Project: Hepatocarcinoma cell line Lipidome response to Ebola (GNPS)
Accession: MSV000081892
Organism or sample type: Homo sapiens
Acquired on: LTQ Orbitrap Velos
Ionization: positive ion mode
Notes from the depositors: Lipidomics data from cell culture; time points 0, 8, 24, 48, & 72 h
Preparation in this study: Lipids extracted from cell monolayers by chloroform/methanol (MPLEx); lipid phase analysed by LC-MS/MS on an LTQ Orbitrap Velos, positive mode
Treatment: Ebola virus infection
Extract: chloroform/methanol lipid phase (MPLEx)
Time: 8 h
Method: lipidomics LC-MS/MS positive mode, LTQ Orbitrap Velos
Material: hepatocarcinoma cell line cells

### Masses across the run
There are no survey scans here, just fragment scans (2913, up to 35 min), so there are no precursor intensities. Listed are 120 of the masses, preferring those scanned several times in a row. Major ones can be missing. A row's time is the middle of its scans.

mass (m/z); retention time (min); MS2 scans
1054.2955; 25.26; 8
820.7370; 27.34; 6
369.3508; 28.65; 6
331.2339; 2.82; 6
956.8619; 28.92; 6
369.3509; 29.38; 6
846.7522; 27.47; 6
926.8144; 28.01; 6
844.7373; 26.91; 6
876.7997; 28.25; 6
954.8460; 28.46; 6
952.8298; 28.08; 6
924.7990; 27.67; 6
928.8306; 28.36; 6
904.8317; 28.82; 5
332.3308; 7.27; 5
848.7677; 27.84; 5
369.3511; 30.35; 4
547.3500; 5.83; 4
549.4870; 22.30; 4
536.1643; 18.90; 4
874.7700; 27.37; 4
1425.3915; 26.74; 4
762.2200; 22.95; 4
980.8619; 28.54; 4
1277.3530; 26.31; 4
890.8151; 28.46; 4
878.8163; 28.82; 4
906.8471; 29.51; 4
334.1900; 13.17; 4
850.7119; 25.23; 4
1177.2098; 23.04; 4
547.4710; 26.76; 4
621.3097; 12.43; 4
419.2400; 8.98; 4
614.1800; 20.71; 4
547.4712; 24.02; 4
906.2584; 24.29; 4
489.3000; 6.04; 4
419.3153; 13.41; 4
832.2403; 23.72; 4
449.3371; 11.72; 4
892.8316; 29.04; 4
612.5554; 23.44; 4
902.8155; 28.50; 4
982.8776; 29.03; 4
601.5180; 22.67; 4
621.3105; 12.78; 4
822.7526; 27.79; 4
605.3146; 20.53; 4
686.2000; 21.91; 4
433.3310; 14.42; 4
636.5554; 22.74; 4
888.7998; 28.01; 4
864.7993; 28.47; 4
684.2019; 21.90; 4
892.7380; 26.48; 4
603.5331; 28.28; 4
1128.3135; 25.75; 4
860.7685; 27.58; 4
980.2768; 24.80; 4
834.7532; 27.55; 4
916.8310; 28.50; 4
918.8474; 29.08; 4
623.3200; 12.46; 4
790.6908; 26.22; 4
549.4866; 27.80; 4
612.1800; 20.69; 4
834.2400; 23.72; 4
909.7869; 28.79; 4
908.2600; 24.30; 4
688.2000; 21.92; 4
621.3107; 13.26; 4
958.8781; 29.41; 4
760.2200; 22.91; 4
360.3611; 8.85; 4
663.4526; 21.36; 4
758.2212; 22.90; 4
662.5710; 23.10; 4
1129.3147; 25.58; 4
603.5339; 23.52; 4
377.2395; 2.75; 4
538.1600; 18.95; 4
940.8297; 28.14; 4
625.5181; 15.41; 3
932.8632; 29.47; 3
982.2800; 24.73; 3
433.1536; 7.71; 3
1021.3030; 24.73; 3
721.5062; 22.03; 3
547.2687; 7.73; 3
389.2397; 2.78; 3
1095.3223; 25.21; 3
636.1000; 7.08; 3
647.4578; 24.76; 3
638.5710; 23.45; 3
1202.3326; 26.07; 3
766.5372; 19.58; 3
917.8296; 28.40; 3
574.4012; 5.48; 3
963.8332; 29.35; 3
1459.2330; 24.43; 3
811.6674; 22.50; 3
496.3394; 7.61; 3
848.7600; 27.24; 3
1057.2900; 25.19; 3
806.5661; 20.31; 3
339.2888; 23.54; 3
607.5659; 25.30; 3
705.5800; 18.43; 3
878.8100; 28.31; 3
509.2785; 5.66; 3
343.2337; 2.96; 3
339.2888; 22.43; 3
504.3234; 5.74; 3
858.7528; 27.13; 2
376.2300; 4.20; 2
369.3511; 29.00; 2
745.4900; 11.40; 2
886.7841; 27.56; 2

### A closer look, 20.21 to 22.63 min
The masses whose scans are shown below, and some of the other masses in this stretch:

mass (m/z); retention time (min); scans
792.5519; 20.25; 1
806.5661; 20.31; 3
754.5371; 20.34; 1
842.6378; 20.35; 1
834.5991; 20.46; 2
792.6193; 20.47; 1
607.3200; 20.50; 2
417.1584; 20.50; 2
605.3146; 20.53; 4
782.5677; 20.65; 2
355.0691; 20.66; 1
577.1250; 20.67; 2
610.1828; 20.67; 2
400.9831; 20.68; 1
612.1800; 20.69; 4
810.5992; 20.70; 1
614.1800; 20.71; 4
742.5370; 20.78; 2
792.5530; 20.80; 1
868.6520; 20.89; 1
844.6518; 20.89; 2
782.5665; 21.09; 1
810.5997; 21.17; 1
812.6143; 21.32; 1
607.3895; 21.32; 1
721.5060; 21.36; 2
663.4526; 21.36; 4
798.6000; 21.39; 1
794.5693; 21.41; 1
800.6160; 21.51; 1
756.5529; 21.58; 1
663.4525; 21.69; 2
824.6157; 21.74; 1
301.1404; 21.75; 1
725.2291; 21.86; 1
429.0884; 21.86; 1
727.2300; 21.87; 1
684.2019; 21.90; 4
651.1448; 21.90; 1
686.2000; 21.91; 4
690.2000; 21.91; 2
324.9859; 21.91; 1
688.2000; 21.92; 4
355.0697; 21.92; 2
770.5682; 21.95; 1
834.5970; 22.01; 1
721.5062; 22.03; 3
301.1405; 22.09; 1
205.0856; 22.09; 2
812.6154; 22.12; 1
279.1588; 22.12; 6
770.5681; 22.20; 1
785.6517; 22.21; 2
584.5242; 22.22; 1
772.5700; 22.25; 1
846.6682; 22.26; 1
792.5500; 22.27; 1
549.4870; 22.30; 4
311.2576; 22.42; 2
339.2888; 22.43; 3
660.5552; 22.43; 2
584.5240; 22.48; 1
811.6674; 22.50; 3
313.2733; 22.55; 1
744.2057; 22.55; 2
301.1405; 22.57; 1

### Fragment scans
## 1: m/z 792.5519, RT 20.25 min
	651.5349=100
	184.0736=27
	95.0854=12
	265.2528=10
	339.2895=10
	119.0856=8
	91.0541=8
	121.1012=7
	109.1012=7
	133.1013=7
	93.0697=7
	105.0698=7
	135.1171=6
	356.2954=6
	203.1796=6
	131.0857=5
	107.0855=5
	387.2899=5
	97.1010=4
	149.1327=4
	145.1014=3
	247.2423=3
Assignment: The ion is C45H79NO8P+.
Peak assignments:
  91.0541 C7H7+
  93.0697 C7H9+
  95.0854 C7H11+
  97.1010 C7H13+
  105.0698 C8H9+
  107.0855 C8H11+
  109.1012 C8H13+
  119.0856 C9H11+
  121.1012 C9H13+
  131.0857 C10H11+
  133.1013 C10H13+
  135.1171 C10H15+
  184.0736 C5H15NO4P+
  203.1796 C15H23+
  265.2528 C18H33O+
  339.2895 C21H39O3+
  356.2954 C24H38NO+
  387.2899 C25H39O3+
  651.5349 C43H71O4+

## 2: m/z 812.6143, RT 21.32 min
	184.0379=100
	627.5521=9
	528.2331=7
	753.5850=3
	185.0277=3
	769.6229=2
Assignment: Ion C46H87NO8P+, likely [M+H]+ of C46H86NO8P; structure open. A better scan would help confirm this.
Peak assignments:
  184.0379 C4H11NO5P+
  627.5521 C45H71O+

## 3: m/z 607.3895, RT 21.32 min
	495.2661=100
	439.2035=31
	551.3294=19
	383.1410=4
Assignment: Ion C38H56O4P+, likely [M+H]+ of C38H55O4P; structure open.
Chance of each structure for C38H55O4P [M+H]+:
  CC(C)(C)c1ccc(OP(=O)(Oc2ccc(C(C)(C)C)cc2C(C)(C)C)Oc2ccc(C(C)(C)C)cc2C(C)(C)C)cc1 (in silico), p=16%
  (2-tert-butylphenyl) bis(2,4-ditert-butylphenyl) phosphate, CC(C)(C)c1ccc(OP(=O)(Oc2ccccc2C(C)(C)C)Oc2ccc(C(C)(C)C)cc2C(C)(C)C)c(C(C)(C)C)c1, p=4%
  something else, p=80%
Peak assignments:
  383.1410 C22H24O4P+
  439.2035 C26H32O4P+
  495.2661 C30H40O4P+
  551.3294 C34H48O4P+ (loss of C4H8)

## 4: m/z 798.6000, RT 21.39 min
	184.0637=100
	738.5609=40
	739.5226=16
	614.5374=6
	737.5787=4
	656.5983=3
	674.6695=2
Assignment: Best ion formula, uncertain: C45H85NO8P+. A better scan would help confirm this.

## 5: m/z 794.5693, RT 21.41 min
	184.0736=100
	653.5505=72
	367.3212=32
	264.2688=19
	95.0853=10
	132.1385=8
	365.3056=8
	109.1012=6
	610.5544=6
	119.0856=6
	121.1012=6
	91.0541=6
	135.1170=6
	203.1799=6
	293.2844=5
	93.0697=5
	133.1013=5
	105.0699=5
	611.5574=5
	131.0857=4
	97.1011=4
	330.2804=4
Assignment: Best ion formula, uncertain: C45H81NO8P+. A better scan would help confirm this.
Peak assignments:
  91.0541 C7H7+
  93.0697 C7H9+
  95.0853 C7H11+
  105.0699 C8H9+
  109.1012 C8H13+
  119.0856 C9H11+
  121.1012 C9H13+
  131.0857 C10H11+
  132.1385 C7H18NO+
  133.1013 C10H13+
  135.1170 C10H15+
  184.0736 C5H15NO4P+
  203.1799 C15H23+
  264.2688 C18H34N+
  293.2844 C20H37O+
  365.3056 C23H41O3+
  367.3212 C23H43O3+
  610.5544 C41H72NO2+
  653.5505 C43H73O4+

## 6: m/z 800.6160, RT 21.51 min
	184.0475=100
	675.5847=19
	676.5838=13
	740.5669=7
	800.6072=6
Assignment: Best ion formula, uncertain: C45H87NO8P+. Much of the strong signal is not assigned to this ion.

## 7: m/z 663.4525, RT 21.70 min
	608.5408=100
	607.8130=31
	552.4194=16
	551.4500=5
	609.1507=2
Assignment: The ion is C42H64O4P+. A better scan would help confirm this. Much of the strong signal is not assigned to this ion.

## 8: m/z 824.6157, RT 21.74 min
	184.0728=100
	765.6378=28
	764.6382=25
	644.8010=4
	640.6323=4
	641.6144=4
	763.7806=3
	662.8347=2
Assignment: The ion is C47H87NO8P+.
Peak assignments:
  184.0728 C5H15NO4P+

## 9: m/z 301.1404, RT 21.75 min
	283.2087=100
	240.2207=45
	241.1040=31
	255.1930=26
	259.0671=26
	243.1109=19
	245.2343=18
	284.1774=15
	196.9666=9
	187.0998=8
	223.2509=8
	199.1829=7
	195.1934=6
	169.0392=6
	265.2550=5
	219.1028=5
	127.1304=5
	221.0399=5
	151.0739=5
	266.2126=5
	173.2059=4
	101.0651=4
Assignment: The ion is C16H22NaO4+. Another ion of the same compound would help confirm this. Much of the strong signal is not assigned to this ion.

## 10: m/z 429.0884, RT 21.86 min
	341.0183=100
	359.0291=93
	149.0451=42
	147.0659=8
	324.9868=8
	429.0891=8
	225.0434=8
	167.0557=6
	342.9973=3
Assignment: Likely siloxane background ion.

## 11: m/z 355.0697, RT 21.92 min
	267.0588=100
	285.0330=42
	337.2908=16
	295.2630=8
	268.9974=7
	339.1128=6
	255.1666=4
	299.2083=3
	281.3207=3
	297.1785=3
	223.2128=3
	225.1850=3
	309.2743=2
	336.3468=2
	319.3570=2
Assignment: Likely siloxane background ion. A better scan would help confirm this.

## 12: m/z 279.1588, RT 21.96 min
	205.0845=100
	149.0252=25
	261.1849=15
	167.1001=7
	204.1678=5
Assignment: Best ion formula, uncertain: C16H23O4+.

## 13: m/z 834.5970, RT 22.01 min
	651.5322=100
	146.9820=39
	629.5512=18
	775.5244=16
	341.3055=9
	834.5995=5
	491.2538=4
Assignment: Best ion formula, uncertain: C46H86NNaO8P+.
Peak assignments:
  146.9820 C2H5NaO4P+
  341.3055 C21H41O3+
  491.2538 C25H41NaO6P+
  629.5512 C41H73O4+
  775.5244 C43H77NaO8P+ (loss of C3H9N)
  834.5995 precursor

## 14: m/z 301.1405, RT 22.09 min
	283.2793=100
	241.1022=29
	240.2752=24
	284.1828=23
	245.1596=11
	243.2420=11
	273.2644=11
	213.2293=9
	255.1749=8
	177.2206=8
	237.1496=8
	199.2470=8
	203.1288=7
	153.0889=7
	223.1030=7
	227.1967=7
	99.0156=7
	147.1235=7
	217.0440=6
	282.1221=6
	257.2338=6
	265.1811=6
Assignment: The ion is C16H22NaO4+. Another ion of the same compound would help confirm this. Much of the strong signal is not assigned to this ion.

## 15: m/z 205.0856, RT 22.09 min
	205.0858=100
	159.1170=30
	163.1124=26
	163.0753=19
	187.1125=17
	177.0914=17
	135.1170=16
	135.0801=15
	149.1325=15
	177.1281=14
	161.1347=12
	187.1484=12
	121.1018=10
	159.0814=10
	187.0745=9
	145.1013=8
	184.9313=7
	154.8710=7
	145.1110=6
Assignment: Best ion formula, uncertain: C12H13O3+. May be an in-source fragment.

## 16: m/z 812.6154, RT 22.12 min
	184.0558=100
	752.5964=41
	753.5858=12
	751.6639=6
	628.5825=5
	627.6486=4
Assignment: Best ion formula, uncertain: C46H87NO8P+. A better scan would help confirm this. Much of the strong signal is not assigned to this ion.

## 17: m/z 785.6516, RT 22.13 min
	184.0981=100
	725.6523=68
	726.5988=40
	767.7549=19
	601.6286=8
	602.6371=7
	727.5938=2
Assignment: Best ion formula, uncertain: C45H90N2O6P+. A better scan would help confirm this.

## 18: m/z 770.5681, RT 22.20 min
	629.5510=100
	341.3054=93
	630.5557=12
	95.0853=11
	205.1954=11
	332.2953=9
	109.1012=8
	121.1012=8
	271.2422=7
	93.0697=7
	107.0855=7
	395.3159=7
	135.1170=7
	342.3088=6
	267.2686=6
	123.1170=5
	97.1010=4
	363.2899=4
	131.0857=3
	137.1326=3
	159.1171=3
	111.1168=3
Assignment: PE 38:3, C43H80NO8P, [M+H]+; phosphatidylethanolamine by its class-specific fragments.
Peak assignments:
  93.0697 C7H9+
  95.0853 C7H11+
  97.1010 C7H13+
  107.0855 C8H11+
  109.1012 C8H13+
  121.1012 C9H13+
  123.1170 C9H15+
  135.1170 C10H15+
  205.1954 C15H25+
  267.2686 C18H35O+
  271.2422 C20H31+
  332.2953 C22H38NO+
  341.3054 C21H41O3+
  395.3159 C24H43O4+
  629.5510 C41H73O4+

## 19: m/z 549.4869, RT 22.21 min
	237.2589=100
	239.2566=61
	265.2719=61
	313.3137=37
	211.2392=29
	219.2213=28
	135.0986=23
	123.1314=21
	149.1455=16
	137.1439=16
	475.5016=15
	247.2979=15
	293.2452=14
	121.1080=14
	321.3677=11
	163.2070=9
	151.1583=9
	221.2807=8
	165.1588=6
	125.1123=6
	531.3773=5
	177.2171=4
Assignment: Best ion formula, uncertain: C35H65O4+.

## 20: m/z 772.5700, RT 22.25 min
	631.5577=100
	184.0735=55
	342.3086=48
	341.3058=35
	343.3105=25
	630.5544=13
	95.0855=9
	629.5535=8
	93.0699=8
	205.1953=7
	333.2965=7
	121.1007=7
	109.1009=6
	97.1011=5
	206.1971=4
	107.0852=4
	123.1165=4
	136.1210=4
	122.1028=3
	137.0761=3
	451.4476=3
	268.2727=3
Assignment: Low-mass fragments fit 121.1007 C9H13+, 109.1009 C8H13+, 97.1011 C7H13+, 95.0855 C7H11+, 93.0699 C7H9+.

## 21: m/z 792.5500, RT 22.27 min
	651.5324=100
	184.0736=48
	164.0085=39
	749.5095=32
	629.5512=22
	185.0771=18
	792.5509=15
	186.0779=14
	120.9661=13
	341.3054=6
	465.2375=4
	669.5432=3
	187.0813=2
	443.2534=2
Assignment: Appears at about the same time as scan 18, and together they fit one molecule, C43H80NO8P, as [M+H]+ there and [M+Na]+ here. That would make the ion C43H80NNaO8P+.
Peak assignments:
  164.0085 C2H8NNaO4P+
  341.3054 C21H41O3+
  629.5512 C41H73O4+
  651.5324 C41H72NaO4+
  749.5095 C41H75NaO8P+ (loss of C2H5N)
  792.5509 precursor

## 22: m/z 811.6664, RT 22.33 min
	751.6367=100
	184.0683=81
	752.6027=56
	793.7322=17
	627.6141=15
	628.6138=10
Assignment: Probably SM 42:3;O2, C47H91N2O6P, as [M+H]+.

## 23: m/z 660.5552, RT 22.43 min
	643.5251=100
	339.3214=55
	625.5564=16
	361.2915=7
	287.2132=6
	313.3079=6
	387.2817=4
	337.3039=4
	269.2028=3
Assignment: Best ion formula, uncertain: C41H74NO5+.

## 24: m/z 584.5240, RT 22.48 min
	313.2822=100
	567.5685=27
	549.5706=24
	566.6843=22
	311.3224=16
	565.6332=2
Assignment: Best ion formula, uncertain: C35H70NO5+. Much of the strong signal is not assigned to this ion.

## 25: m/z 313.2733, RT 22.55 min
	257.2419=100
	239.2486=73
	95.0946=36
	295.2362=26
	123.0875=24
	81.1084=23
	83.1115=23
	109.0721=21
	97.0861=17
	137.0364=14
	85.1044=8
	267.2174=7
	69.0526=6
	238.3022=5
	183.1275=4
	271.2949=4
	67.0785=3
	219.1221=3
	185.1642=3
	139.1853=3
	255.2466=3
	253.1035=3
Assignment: Best ion formula, uncertain: C19H37O3+. A better scan would help confirm this. Much of the strong signal is not assigned to this ion.

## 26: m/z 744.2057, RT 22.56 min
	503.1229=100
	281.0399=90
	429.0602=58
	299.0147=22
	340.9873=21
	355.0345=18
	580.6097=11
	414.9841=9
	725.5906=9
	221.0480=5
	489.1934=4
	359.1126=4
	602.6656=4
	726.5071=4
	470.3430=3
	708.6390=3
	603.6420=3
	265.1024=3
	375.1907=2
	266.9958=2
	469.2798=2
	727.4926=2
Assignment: Likely siloxane background ion. A better scan would help confirm this.

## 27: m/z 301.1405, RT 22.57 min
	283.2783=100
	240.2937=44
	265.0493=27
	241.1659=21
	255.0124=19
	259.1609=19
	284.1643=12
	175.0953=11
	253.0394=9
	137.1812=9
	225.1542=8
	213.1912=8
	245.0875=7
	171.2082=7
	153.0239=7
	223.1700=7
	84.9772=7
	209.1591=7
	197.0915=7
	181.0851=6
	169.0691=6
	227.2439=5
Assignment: Best ion formula, uncertain: C16H22NaO4+. Much of the strong signal is not assigned to this ion.

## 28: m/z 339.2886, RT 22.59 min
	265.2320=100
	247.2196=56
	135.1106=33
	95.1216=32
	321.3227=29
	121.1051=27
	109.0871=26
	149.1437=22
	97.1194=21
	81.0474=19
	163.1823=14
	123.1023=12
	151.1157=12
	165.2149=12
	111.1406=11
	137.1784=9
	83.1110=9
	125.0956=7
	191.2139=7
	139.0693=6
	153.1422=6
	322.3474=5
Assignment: Best ion formula, uncertain: C21H39O3+. A better scan would help confirm this. Much of the strong signal is not assigned to this ion.

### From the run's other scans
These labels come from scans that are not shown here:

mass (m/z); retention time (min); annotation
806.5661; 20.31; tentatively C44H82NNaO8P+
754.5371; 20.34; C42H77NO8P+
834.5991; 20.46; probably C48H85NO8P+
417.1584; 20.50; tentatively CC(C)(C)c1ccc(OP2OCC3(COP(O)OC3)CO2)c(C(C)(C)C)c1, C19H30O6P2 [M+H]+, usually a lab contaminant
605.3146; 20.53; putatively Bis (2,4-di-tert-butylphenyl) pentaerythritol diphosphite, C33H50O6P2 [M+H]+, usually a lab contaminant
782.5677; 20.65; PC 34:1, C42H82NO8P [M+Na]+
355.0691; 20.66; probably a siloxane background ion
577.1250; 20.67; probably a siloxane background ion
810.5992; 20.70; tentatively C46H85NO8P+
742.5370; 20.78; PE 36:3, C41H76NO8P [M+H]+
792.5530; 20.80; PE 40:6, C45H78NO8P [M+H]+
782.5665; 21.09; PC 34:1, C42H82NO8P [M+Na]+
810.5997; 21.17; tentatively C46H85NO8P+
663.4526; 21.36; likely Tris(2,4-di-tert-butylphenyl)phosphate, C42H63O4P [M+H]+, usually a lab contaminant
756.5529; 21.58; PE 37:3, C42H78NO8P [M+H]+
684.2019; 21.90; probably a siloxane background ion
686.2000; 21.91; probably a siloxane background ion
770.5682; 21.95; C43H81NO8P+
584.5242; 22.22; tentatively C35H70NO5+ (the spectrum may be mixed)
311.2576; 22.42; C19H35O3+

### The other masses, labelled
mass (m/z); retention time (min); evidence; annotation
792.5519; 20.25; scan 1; C45H79NO8P+
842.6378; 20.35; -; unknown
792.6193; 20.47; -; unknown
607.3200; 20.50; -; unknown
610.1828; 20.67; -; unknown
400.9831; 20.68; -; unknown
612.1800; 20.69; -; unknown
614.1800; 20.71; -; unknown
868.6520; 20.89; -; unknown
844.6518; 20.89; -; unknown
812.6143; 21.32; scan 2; probably C46H86NO8P [M+H]+
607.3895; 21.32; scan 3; probably C38H55O4P [M+H]+
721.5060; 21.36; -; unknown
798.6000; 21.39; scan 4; tentatively C45H85NO8P+
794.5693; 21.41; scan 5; tentatively C45H81NO8P+
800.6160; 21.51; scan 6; tentatively C45H87NO8P+ (the spectrum may be mixed)
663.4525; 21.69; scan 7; probably C42H64O4P+ (the spectrum may be mixed)
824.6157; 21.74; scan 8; C47H87NO8P+
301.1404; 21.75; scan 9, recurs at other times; probably C16H22NaO4+ (the spectrum may be mixed) (perhaps background, or a peak's tail)
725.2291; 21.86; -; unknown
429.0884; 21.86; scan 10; probably a siloxane background ion
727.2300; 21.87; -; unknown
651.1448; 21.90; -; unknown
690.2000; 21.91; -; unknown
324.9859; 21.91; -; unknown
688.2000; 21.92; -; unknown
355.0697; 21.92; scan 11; probably a siloxane background ion
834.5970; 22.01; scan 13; tentatively C46H86NNaO8P+
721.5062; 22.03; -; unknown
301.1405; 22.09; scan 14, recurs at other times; probably C16H22NaO4+ (the spectrum may be mixed) (perhaps background, or a peak's tail)
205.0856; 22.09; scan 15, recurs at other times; tentatively C12H13O3+ (perhaps background, or a peak's tail)
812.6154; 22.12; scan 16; tentatively C46H87NO8P+ (the spectrum may be mixed)
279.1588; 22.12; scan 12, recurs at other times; tentatively C16H23O4+ (perhaps background, or a peak's tail)
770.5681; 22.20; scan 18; PE 38:3, C43H80NO8P [M+H]+
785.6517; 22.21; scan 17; tentatively C45H90N2O6P+
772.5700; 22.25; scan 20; unknown
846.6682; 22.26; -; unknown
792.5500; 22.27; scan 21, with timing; probably [M+Na]+ of the molecule that gives 770.5681 (PE 38:3)
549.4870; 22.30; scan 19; tentatively C35H65O4+
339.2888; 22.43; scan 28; tentatively C21H39O3+ (the spectrum may be mixed)
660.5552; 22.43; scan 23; tentatively C41H74NO5+
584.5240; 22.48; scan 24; tentatively C35H70NO5+ (the spectrum may be mixed)
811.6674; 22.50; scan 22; likely SM 42:3;O2, C47H91N2O6P [M+H]+
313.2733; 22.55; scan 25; tentatively C19H37O3+ (the spectrum may be mixed)
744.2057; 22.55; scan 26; probably a siloxane background ion
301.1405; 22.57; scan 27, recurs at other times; tentatively C16H22NaO4+ (the spectrum may be mixed) (perhaps background, or a peak's tail)

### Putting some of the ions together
- At 22.20 min, 2 masses probably come from one molecule, PE 38:3 (C43H80NO8P): 770.5681 [M+H]+ and 792.5500 [M+Na]+.